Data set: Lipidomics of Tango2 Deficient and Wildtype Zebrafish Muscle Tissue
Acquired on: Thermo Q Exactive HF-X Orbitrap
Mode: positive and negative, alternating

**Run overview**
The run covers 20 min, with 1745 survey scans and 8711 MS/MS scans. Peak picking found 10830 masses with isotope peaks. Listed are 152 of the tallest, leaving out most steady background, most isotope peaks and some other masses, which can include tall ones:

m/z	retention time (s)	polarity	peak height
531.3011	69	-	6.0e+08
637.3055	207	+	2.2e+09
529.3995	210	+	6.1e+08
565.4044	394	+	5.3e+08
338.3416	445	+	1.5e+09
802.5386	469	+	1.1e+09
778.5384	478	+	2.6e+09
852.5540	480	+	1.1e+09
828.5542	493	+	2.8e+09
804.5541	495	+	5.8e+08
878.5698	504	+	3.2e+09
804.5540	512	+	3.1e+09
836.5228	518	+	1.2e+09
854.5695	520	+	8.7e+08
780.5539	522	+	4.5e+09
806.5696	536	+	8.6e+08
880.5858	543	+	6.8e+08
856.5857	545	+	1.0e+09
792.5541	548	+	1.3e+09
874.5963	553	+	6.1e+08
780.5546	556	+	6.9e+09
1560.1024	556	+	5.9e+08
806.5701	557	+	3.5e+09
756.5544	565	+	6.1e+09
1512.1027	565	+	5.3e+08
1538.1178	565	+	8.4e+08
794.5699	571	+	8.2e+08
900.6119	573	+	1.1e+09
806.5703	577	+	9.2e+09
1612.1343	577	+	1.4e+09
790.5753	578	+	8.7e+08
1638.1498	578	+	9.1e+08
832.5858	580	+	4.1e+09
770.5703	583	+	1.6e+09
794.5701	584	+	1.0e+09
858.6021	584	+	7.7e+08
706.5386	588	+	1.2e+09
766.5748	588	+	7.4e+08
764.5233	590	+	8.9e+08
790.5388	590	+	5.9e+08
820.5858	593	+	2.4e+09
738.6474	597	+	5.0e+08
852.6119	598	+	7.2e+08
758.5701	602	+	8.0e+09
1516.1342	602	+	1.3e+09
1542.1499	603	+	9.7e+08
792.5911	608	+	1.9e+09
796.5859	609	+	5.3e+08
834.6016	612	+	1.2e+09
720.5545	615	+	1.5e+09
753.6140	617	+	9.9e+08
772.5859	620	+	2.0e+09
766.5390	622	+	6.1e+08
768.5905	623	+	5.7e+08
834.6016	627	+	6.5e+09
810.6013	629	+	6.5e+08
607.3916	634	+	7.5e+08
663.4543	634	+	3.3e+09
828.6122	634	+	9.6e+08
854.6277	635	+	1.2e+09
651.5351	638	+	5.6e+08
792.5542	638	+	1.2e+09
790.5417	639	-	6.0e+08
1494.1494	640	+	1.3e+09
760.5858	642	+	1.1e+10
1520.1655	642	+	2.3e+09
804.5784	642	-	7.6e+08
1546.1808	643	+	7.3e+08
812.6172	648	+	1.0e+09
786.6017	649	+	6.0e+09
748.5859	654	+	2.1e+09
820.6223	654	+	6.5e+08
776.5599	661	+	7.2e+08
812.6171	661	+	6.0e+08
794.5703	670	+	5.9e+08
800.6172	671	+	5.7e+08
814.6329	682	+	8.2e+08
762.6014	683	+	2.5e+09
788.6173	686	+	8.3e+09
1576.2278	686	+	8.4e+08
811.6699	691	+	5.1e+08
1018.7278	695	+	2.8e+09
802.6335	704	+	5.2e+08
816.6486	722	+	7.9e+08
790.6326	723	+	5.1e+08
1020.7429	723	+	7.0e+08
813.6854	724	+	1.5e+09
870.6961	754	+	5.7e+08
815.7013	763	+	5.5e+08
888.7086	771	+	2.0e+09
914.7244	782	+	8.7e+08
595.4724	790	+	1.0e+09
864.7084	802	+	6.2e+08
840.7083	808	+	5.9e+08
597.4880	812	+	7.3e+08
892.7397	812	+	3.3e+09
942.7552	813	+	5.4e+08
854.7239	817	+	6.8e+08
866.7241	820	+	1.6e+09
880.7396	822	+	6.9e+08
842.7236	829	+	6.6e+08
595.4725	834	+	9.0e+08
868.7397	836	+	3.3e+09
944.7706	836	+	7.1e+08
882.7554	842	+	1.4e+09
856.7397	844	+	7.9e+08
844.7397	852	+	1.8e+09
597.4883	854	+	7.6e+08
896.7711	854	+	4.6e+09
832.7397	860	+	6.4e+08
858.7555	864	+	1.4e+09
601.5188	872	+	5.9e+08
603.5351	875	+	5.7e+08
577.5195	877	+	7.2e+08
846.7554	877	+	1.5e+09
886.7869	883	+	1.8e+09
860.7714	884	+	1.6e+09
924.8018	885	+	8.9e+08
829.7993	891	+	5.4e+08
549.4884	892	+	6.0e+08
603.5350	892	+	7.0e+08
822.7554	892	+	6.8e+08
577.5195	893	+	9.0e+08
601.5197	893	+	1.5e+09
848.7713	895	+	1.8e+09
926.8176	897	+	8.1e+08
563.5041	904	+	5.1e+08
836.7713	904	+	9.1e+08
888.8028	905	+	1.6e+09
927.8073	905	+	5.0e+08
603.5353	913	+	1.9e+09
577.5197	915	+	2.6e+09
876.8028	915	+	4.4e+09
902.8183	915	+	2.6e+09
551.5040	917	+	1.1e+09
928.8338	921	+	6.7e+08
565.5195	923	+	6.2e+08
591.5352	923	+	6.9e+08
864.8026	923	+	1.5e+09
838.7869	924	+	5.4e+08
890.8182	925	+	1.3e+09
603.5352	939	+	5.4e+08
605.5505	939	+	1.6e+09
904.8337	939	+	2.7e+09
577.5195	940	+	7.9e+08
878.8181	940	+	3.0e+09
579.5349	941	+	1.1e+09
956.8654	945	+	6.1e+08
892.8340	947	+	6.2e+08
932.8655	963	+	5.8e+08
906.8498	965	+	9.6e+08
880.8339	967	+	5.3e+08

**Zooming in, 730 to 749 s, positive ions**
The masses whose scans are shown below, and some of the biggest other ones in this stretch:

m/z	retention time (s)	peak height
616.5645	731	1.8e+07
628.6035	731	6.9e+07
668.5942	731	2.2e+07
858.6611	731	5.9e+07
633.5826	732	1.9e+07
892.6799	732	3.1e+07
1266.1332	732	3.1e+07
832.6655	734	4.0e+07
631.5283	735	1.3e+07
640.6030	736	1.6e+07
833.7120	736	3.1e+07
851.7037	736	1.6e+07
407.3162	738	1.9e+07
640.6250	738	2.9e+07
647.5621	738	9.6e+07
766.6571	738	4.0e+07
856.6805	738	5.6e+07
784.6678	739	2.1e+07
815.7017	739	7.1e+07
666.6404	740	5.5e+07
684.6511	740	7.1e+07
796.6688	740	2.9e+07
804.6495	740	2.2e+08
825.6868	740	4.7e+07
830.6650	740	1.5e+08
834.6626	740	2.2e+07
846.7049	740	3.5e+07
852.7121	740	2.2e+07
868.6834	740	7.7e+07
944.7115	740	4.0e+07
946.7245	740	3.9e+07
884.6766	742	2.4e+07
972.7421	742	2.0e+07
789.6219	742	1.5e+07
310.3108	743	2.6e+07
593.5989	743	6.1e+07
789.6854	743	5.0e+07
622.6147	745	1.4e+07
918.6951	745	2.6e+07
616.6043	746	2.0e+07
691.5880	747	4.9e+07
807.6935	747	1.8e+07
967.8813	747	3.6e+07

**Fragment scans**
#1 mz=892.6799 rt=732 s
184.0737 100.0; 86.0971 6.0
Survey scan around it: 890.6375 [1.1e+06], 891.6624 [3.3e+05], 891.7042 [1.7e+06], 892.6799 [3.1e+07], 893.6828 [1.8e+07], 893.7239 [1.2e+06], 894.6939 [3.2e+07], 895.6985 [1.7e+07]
Lipid PC 44:5 (C52H94NO8P, [M+H]+); chains and positions are not fixed. Estimated probability 0.94.
Peak formulas, by exact mass: 86.0971: C5H12N+; 184.0737: C5H15NO4P+

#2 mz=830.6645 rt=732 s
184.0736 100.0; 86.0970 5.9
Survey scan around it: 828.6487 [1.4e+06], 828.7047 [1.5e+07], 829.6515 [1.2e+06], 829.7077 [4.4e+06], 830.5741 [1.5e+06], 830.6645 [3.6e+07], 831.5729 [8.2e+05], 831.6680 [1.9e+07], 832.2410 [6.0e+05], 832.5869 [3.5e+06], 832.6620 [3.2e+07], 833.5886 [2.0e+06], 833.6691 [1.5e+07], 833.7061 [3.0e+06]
phosphatidylcholine; PC 39:1; C47H92NO8P; [M+H]+. Only the total of carbons and double bonds is known.
Peak formulas, by exact mass: 86.0970: C5H12N+; 184.0736: C5H15NO4P+

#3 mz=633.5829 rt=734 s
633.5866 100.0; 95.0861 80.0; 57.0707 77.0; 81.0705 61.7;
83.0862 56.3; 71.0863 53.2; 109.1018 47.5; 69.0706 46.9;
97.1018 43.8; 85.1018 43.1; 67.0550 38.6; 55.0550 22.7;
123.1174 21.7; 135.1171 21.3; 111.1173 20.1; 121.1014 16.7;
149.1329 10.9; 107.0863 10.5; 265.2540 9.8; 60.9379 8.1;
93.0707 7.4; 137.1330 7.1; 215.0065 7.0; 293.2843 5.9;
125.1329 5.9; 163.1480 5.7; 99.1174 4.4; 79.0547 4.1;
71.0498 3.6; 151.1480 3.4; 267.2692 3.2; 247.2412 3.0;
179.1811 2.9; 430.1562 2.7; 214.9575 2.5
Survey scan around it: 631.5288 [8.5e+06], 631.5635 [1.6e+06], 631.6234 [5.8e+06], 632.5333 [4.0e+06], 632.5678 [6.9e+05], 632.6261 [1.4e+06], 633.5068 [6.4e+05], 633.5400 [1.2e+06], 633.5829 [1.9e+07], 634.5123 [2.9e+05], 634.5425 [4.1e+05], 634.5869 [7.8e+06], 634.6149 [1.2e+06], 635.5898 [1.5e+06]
The ion is C41H77O4+. Estimated probability 0.93. Likely class: Glycerolipids.
Peak formulas, by exact mass: 55.0550: C4H7+; 57.0707: C4H9+; 67.0550: C5H7+; 69.0706: C5H9+; 71.0498: C4H7O+; 71.0863: C5H11+; 79.0547: C6H7+; 81.0705: C6H9+; 83.0862: C6H11+; 85.1018: C6H13+; 93.0707: C7H9+; 95.0861: C7H11+; 97.1018: C7H13+; 99.1174: C7H15+; 107.0863: C8H11+; 109.1018: C8H13+; 111.1173: C8H15+; 121.1014: C9H13+; 123.1174: C9H15+; 125.1329: C9H17+; 135.1171: C10H15+; 137.1330: C10H17+; 149.1329: C11H17+; 151.1480: C11H19+; 163.1480: C12H19+; 265.2540: C18H33O+; 293.2843: C20H37O+; 633.5866: C41H77O4+ (precursor)

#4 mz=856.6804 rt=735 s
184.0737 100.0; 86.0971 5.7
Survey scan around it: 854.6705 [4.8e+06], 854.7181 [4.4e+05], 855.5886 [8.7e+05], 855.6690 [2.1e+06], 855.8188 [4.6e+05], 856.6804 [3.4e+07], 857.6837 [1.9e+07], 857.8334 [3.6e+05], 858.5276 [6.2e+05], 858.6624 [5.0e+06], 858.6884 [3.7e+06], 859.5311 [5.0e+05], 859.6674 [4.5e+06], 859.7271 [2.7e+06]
C49H95NO8P+; most likely C49H94NO8P as [M+H]+. No structure assigned. Estimated probability 0.99. Likely class: Glycerophospholipids.
Peak formulas, by exact mass: 86.0971: C5H12N+; 184.0737: C5H15NO4P+

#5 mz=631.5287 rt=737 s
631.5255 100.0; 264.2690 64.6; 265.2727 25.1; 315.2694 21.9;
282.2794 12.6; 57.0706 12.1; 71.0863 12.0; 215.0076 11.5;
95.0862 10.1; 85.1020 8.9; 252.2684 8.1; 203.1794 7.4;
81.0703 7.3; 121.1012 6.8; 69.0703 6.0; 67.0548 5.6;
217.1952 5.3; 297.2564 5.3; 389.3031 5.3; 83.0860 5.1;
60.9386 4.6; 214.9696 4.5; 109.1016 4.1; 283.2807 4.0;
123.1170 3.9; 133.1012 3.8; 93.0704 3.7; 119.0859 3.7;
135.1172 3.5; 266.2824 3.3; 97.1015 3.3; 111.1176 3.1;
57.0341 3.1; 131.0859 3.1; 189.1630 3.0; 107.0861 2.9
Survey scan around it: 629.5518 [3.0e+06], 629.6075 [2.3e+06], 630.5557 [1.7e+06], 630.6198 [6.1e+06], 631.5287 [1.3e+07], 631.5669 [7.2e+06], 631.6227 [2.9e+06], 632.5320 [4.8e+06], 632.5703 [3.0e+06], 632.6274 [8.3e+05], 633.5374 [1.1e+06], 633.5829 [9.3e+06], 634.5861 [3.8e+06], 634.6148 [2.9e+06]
By mass alone: 135.1172 C10H15+, 133.1012 C10H13+, 123.1170 C9H15+, 121.1012 C9H13+, 119.0859 C9H11+, 109.1016 C8H13+, 97.1015 C7H13+, 95.0862 C7H11+, 93.0704 C7H9+, 85.1020 C6H13+, 83.0860 C6H11+, 81.0703 C6H9+, 71.0863 C5H11+, 69.0703 C5H9+, 67.0548 C5H7+, 57.0706 C4H9+. No confident formula. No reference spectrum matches.

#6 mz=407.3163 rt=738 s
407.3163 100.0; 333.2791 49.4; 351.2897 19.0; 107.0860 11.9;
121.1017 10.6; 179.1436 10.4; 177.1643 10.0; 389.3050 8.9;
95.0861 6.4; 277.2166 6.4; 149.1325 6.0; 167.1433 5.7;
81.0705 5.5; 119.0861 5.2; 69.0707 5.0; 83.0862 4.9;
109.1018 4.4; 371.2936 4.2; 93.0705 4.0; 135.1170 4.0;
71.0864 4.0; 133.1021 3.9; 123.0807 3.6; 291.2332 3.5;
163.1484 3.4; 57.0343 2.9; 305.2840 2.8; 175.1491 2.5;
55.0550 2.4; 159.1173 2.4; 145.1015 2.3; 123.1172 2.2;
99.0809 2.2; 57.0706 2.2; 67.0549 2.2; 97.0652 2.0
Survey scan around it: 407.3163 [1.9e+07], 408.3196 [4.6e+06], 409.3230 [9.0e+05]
The ion is C25H43O4+. May be an in-source fragment. Estimated probability 0.98.
Peak formulas, by exact mass: 55.0550: C4H7+; 57.0343: C3H5O+; 57.0706: C4H9+; 67.0549: C5H7+; 69.0707: C5H9+; 71.0864: C5H11+; 81.0705: C6H9+; 83.0862: C6H11+; 93.0705: C7H9+; 95.0861: C7H11+; 97.0652: C6H9O+; 99.0809: C6H11O+; 107.0860: C8H11+; 109.1018: C8H13+; 119.0861: C9H11+; 121.1017: C9H13+; 123.0807: C8H11O+; 123.1172: C9H15+; 133.1021: C10H13+; 135.1170: C10H15+; 145.1015: C11H13+; 149.1325: C11H17+; 159.1173: C12H15+; 163.1484: C12H19+; 167.1433: C11H19O+; 175.1491: C13H19+; 177.1643: C13H21+; 179.1436: C12H19O+; 277.2166: C18H29O2+; 291.2332: C19H31O2+; 333.2791: C22H37O2+; 351.2897: C22H39O3+; 407.3163: C25H43O4+ (precursor)

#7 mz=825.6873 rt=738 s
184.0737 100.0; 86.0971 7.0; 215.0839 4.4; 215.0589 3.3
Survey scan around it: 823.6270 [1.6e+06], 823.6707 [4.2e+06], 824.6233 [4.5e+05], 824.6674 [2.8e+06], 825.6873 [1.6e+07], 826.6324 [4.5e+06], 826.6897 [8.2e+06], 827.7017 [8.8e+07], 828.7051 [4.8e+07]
The ion is C48H94N2O6P+. Estimated probability 0.99.
Peak formulas, by exact mass: 86.0971: C5H12N+; 184.0737: C5H15NO4P+; 215.0839: C10H16O3P+

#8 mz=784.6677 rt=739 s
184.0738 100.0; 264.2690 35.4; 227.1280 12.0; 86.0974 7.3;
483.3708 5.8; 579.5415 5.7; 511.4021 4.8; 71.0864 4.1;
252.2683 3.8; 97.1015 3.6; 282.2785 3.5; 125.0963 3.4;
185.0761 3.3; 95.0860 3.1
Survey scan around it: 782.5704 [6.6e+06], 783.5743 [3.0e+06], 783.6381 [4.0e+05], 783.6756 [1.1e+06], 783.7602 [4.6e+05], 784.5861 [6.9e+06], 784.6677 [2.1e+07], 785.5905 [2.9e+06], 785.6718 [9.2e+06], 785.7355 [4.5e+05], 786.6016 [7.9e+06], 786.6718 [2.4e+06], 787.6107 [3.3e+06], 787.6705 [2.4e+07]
Lipid: HexCer 18:1;O2/22:0 (C46H89NO8, [M+H]+).
Peak formulas, by exact mass: 71.0864: C5H11+; 227.1280: C12H19O4+; 264.2690: C18H34N+; 483.3708: C28H51O6+; 511.4021: C30H55O6+

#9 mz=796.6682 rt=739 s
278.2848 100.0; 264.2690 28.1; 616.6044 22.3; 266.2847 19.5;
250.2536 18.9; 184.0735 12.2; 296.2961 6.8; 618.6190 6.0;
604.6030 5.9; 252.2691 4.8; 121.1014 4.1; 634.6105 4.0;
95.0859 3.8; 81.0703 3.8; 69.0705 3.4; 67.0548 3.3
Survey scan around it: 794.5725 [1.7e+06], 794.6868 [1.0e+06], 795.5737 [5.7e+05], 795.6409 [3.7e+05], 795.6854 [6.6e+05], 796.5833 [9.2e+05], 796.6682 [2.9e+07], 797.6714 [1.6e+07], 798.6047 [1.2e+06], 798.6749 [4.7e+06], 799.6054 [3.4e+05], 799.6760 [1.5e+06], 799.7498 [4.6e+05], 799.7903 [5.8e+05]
C47H90NO8+; most likely C47H89NO8 as [M+H]+. No structure assigned. Estimated probability 0.92.
Peak formulas, by exact mass: 121.1014: C9H13+; 250.2536: C17H32N+; 252.2691: C17H34N+; 264.2690: C18H34N+; 266.2847: C18H36N+; 278.2848: C19H36N+; 296.2961: C19H38NO+; 616.6044: C41H78NO2+; 618.6190: C41H80NO2+

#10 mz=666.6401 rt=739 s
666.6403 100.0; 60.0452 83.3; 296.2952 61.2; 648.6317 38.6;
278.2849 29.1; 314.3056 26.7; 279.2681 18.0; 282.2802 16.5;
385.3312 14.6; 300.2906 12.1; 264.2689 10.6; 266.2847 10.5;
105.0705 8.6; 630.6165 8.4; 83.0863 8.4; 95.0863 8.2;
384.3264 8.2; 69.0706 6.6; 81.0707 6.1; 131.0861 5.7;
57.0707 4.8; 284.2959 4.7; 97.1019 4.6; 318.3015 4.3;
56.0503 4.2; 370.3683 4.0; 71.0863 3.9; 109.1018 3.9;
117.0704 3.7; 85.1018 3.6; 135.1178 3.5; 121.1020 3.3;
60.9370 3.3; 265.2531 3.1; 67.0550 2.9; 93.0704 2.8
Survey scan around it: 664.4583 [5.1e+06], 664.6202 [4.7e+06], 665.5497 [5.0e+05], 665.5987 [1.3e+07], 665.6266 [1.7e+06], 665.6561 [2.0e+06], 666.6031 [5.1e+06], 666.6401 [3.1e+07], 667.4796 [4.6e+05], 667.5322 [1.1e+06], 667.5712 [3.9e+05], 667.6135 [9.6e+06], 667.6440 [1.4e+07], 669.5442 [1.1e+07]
The ion is C42H84NO4+. Estimated probability 1.00.
Peak formulas, by exact mass: 56.0503: C3H6N+; 57.0707: C4H9+; 60.0452: C2H6NO+; 69.0706: C5H9+; 71.0863: C5H11+; 81.0707: C6H9+; 83.0863: C6H11+; 85.1018: C6H13+; 95.0863: C7H11+; 97.1019: C7H13+; 105.0705: C8H9+; 109.1018: C8H13+; 117.0704: C9H9+; 131.0861: C10H11+; 135.1178: C10H15+; 264.2689: C18H34N+; 266.2847: C18H36N+; 278.2849: C19H36N+; 282.2802: C18H36NO+; 284.2959: C18H38NO+; 296.2952: C19H38NO+; 300.2906: C18H38NO2+; 314.3056: C19H40NO2+; 318.3015: C18H40NO3+; 370.3683: C23H48NO2+; 648.6317: C42H82NO3+; 666.6403: C42H84NO4+ (precursor)

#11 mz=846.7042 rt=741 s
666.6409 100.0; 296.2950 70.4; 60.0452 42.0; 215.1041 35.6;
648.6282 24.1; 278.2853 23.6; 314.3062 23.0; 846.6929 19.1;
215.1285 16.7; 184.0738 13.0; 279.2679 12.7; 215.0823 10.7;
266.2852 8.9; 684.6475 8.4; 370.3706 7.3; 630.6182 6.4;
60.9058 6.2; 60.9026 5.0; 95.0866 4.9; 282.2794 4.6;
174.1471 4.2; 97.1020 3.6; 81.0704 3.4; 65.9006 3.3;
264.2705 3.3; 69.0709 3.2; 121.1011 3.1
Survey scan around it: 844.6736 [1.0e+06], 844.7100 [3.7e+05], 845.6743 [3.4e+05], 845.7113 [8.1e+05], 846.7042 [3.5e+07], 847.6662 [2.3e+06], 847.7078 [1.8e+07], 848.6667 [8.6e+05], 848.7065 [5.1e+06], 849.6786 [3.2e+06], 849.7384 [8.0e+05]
C48H96NO10+; most likely C48H95NO10 as [M+H]+. No structure assigned. Estimated probability 0.97. Likely class: Sphingolipids.
Peak formulas, by exact mass: 60.0452: C2H6NO+; 95.0866: C7H11+; 215.1285: C11H19O4+; 266.2852: C18H36N+; 278.2853: C19H36N+; 282.2794: C18H36NO+; 296.2950: C19H38NO+; 314.3062: C19H40NO2+; 370.3706: C23H48NO2+; 666.6409: C42H84NO4+

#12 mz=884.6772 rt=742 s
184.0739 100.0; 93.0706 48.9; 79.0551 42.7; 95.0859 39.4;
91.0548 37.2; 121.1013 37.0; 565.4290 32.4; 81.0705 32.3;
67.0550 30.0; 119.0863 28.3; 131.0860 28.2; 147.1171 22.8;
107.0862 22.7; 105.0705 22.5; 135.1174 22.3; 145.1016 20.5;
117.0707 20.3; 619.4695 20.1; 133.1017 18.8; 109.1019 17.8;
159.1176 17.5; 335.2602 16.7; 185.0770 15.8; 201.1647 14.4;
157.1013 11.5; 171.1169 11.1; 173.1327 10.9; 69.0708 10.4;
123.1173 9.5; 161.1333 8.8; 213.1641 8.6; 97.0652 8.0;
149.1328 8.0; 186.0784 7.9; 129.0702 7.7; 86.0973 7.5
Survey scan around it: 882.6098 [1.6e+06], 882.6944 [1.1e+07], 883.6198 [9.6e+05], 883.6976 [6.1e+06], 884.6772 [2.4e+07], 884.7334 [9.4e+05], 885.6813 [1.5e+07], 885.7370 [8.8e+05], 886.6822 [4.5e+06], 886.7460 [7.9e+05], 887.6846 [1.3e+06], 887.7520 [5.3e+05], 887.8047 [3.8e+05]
The ion is best explained as C57H90NO6+.
Peak formulas, by exact mass: 67.0550: C5H7+; 69.0708: C5H9+; 79.0551: C6H7+; 81.0705: C6H9+; 86.0973: C5H12N+; 91.0548: C7H7+; 93.0706: C7H9+; 95.0859: C7H11+; 97.0652: C6H9O+; 105.0705: C8H9+; 107.0862: C8H11+; 109.1019: C8H13+; 117.0707: C9H9+; 119.0863: C9H11+; 121.1013: C9H13+; 123.1173: C9H15+; 129.0702: C10H9+; 131.0860: C10H11+; 133.1017: C10H13+; 135.1174: C10H15+; 145.1016: C11H13+; 147.1171: C11H15+; 149.1328: C11H17+; 157.1013: C12H13+; 159.1176: C12H15+; 161.1333: C12H17+; 171.1169: C13H15+; 173.1327: C13H17+; 201.1647: C15H21+; 213.1641: C16H21+; 335.2602: C21H35O3+; 565.4290: C37H57O4+

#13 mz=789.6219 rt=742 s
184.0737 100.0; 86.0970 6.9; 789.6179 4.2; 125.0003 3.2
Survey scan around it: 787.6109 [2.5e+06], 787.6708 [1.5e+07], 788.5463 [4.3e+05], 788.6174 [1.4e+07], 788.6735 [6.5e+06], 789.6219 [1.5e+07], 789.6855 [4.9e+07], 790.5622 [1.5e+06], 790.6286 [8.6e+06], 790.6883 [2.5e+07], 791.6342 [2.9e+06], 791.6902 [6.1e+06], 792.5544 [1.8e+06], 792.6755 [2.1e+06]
Probably PC 36:1, C44H86NO8P, as [M+H]+. The selected precursor is its M+1 isotope peak. Estimated probability 0.87. The spectrum may be mixed.

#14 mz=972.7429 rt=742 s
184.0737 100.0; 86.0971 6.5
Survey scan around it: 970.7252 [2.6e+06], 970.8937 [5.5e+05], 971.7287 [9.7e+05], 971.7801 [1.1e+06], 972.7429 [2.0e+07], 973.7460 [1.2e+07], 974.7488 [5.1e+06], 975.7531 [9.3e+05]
C58H103NO8P+; most likely C58H102NO8P as [M+H]+. No structure assigned. Estimated probability 1.00. Likely class: Glycerophospholipids.
Peak formulas, by exact mass: 86.0971: C5H12N+; 184.0737: C5H15NO4P+

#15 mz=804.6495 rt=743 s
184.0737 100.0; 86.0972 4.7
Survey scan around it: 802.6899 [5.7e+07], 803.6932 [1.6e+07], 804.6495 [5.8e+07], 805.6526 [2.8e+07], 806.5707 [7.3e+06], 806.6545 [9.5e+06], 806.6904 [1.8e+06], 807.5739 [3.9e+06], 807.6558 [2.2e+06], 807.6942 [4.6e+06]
Lipid: PC 37:0 (C45H90NO8P, [M+H]+). Sum composition; the individual chains are not resolved.
Peak formulas, by exact mass: 86.0972: C5H12N+; 184.0737: C5H15NO4P+

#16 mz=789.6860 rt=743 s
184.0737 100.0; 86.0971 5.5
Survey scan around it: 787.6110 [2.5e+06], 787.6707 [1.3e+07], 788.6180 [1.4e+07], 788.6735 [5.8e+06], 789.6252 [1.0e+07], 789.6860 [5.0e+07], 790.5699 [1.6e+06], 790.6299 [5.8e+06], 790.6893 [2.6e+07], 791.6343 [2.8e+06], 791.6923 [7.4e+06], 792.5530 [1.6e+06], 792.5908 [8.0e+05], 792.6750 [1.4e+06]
Fragments are those of a sphingomyelin. Mass fits SM 40:0;O2, C45H93N2O6P, as [M+H]+.
Peak formulas, by exact mass: 86.0971: C5H12N+; 184.0737: C5H15NO4P+

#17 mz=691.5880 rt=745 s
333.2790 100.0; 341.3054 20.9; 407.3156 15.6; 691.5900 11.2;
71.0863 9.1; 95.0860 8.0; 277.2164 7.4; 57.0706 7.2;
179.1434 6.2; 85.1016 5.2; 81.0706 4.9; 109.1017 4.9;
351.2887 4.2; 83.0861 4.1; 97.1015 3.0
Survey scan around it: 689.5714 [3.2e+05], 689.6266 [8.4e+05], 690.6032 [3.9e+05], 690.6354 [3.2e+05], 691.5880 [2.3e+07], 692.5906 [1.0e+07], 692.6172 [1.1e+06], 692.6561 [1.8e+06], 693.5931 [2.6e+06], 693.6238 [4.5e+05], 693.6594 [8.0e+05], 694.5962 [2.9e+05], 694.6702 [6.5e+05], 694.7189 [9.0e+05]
C43H79O6+; most likely C43H78O6 as [M+H]+. No structure assigned.

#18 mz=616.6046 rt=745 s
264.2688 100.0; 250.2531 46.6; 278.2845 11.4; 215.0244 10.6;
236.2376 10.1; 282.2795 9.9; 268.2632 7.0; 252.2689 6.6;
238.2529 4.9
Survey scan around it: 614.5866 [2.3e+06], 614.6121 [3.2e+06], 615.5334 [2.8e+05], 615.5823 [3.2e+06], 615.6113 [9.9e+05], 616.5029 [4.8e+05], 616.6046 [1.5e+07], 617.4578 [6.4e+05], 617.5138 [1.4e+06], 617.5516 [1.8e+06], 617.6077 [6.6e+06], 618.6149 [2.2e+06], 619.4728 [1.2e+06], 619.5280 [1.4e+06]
Lipid: Cer 41:2;O2 (C41H79NO3, [M+H-H2O]+). Only the total of carbons and double bonds is known.
Peak formulas, by exact mass: 236.2376: C16H30N+; 250.2531: C17H32N+; 252.2689: C17H34N+; 264.2688: C18H34N+; 278.2845: C19H36N+; 282.2795: C18H36NO+

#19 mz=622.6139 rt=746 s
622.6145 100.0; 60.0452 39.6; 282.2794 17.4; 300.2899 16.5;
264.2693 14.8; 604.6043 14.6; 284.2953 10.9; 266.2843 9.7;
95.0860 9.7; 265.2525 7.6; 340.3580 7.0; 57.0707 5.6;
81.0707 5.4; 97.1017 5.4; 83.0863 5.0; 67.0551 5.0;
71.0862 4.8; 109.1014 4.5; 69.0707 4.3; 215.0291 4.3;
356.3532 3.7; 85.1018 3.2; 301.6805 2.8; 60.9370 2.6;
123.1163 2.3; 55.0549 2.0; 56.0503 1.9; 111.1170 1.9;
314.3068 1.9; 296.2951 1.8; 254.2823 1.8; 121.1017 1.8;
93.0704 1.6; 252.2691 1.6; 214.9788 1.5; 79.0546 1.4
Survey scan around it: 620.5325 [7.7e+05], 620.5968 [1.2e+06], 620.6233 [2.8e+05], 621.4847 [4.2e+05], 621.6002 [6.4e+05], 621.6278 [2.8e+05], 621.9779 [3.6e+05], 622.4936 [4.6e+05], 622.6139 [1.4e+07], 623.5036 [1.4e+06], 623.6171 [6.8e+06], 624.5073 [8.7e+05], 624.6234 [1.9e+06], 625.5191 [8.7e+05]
[M+H]+ of Cer 18:1;O2/22:0, C40H79NO3 (rule-based lipid annotation). Double-bond positions are not determined.
Peak formulas, by exact mass: 55.0549: C4H7+; 56.0503: C3H6N+; 57.0707: C4H9+; 60.0452: C2H6NO+; 67.0551: C5H7+; 69.0707: C5H9+; 71.0862: C5H11+; 81.0707: C6H9+; 83.0863: C6H11+; 85.1018: C6H13+; 93.0704: C7H9+; 95.0860: C7H11+; 97.1017: C7H13+; 109.1014: C8H13+; 111.1170: C8H15+; 121.1017: C9H13+; 264.2693: C18H34N+; 282.2794: C18H36NO+; 284.2953: C18H38NO+; 296.2951: C19H38NO+; 314.3068: C19H40NO2+; 340.3580: C22H46NO+; 356.3532: C22H46NO2+; 604.6043: C40H78NO2+; 622.6145: C40H80NO3+ (precursor)

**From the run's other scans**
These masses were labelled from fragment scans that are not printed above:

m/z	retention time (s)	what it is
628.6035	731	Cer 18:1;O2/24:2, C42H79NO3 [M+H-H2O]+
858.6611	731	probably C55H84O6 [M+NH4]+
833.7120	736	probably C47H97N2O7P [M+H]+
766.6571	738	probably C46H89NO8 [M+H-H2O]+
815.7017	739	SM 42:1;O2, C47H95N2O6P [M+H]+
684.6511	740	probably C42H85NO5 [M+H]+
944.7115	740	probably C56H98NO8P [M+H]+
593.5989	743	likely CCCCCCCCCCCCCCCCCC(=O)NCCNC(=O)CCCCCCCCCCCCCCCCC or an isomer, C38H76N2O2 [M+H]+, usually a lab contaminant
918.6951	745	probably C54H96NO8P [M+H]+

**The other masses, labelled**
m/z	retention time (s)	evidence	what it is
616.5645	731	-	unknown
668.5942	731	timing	probably [M+Na]+ of the molecule that gives 628.6035 (Cer 18:1;O2/24:2)
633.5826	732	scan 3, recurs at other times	C41H77O4+ (perhaps background, or a peak's tail)
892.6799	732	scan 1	PC 44:5, C52H94NO8P [M+H]+
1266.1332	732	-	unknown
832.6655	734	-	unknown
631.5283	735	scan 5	unknown
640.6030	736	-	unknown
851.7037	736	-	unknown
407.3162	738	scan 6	C25H43O4+
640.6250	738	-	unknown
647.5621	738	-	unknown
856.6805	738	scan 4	probably C49H94NO8P [M+H]+
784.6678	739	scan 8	HexCer 18:1;O2/22:0, C46H89NO8 [M+H]+
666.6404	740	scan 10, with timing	C42H84NO4+, probably an in-source fragment of the molecule that gives 846.7049 (C48H95NO10)
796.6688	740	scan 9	probably C47H89NO8 [M+H]+
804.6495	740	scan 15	PC 37:0, C45H90NO8P [M+H]+
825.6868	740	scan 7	C48H94N2O6P+
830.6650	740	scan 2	PC 39:1, C47H92NO8P [M+H]+
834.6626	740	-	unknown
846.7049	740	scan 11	probably C48H95NO10 [M+H]+
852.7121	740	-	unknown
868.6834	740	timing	probably [M+Na]+ of the molecule that gives 846.7049 (C48H95NO10)
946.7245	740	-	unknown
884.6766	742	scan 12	C57H90NO6+
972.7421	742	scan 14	probably C58H102NO8P [M+H]+
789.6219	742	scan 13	perhaps an isotope peak of C44H87NO8P+
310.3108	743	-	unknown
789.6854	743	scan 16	SM 40:0;O2, C45H93N2O6P [M+H]+
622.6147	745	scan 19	Cer 18:1;O2/22:0, C40H79NO3 [M+H]+
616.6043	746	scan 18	Cer 41:2;O2, C41H79NO3 [M+H-H2O]+
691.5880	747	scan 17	probably C43H78O6 [M+H]+
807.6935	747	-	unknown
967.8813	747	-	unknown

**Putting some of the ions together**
- At 731 s, 2 masses probably come from one molecule, Cer 18:1;O2/24:2 (C42H79NO3): 628.6035 [M+H-H2O]+ and 668.5942 [M+Na]+.
- At 740 s, 3 masses probably come from one molecule, C48H95NO10: 846.7049 [M+H]+, 868.6834 [M+Na]+ and 666.6404 fragment.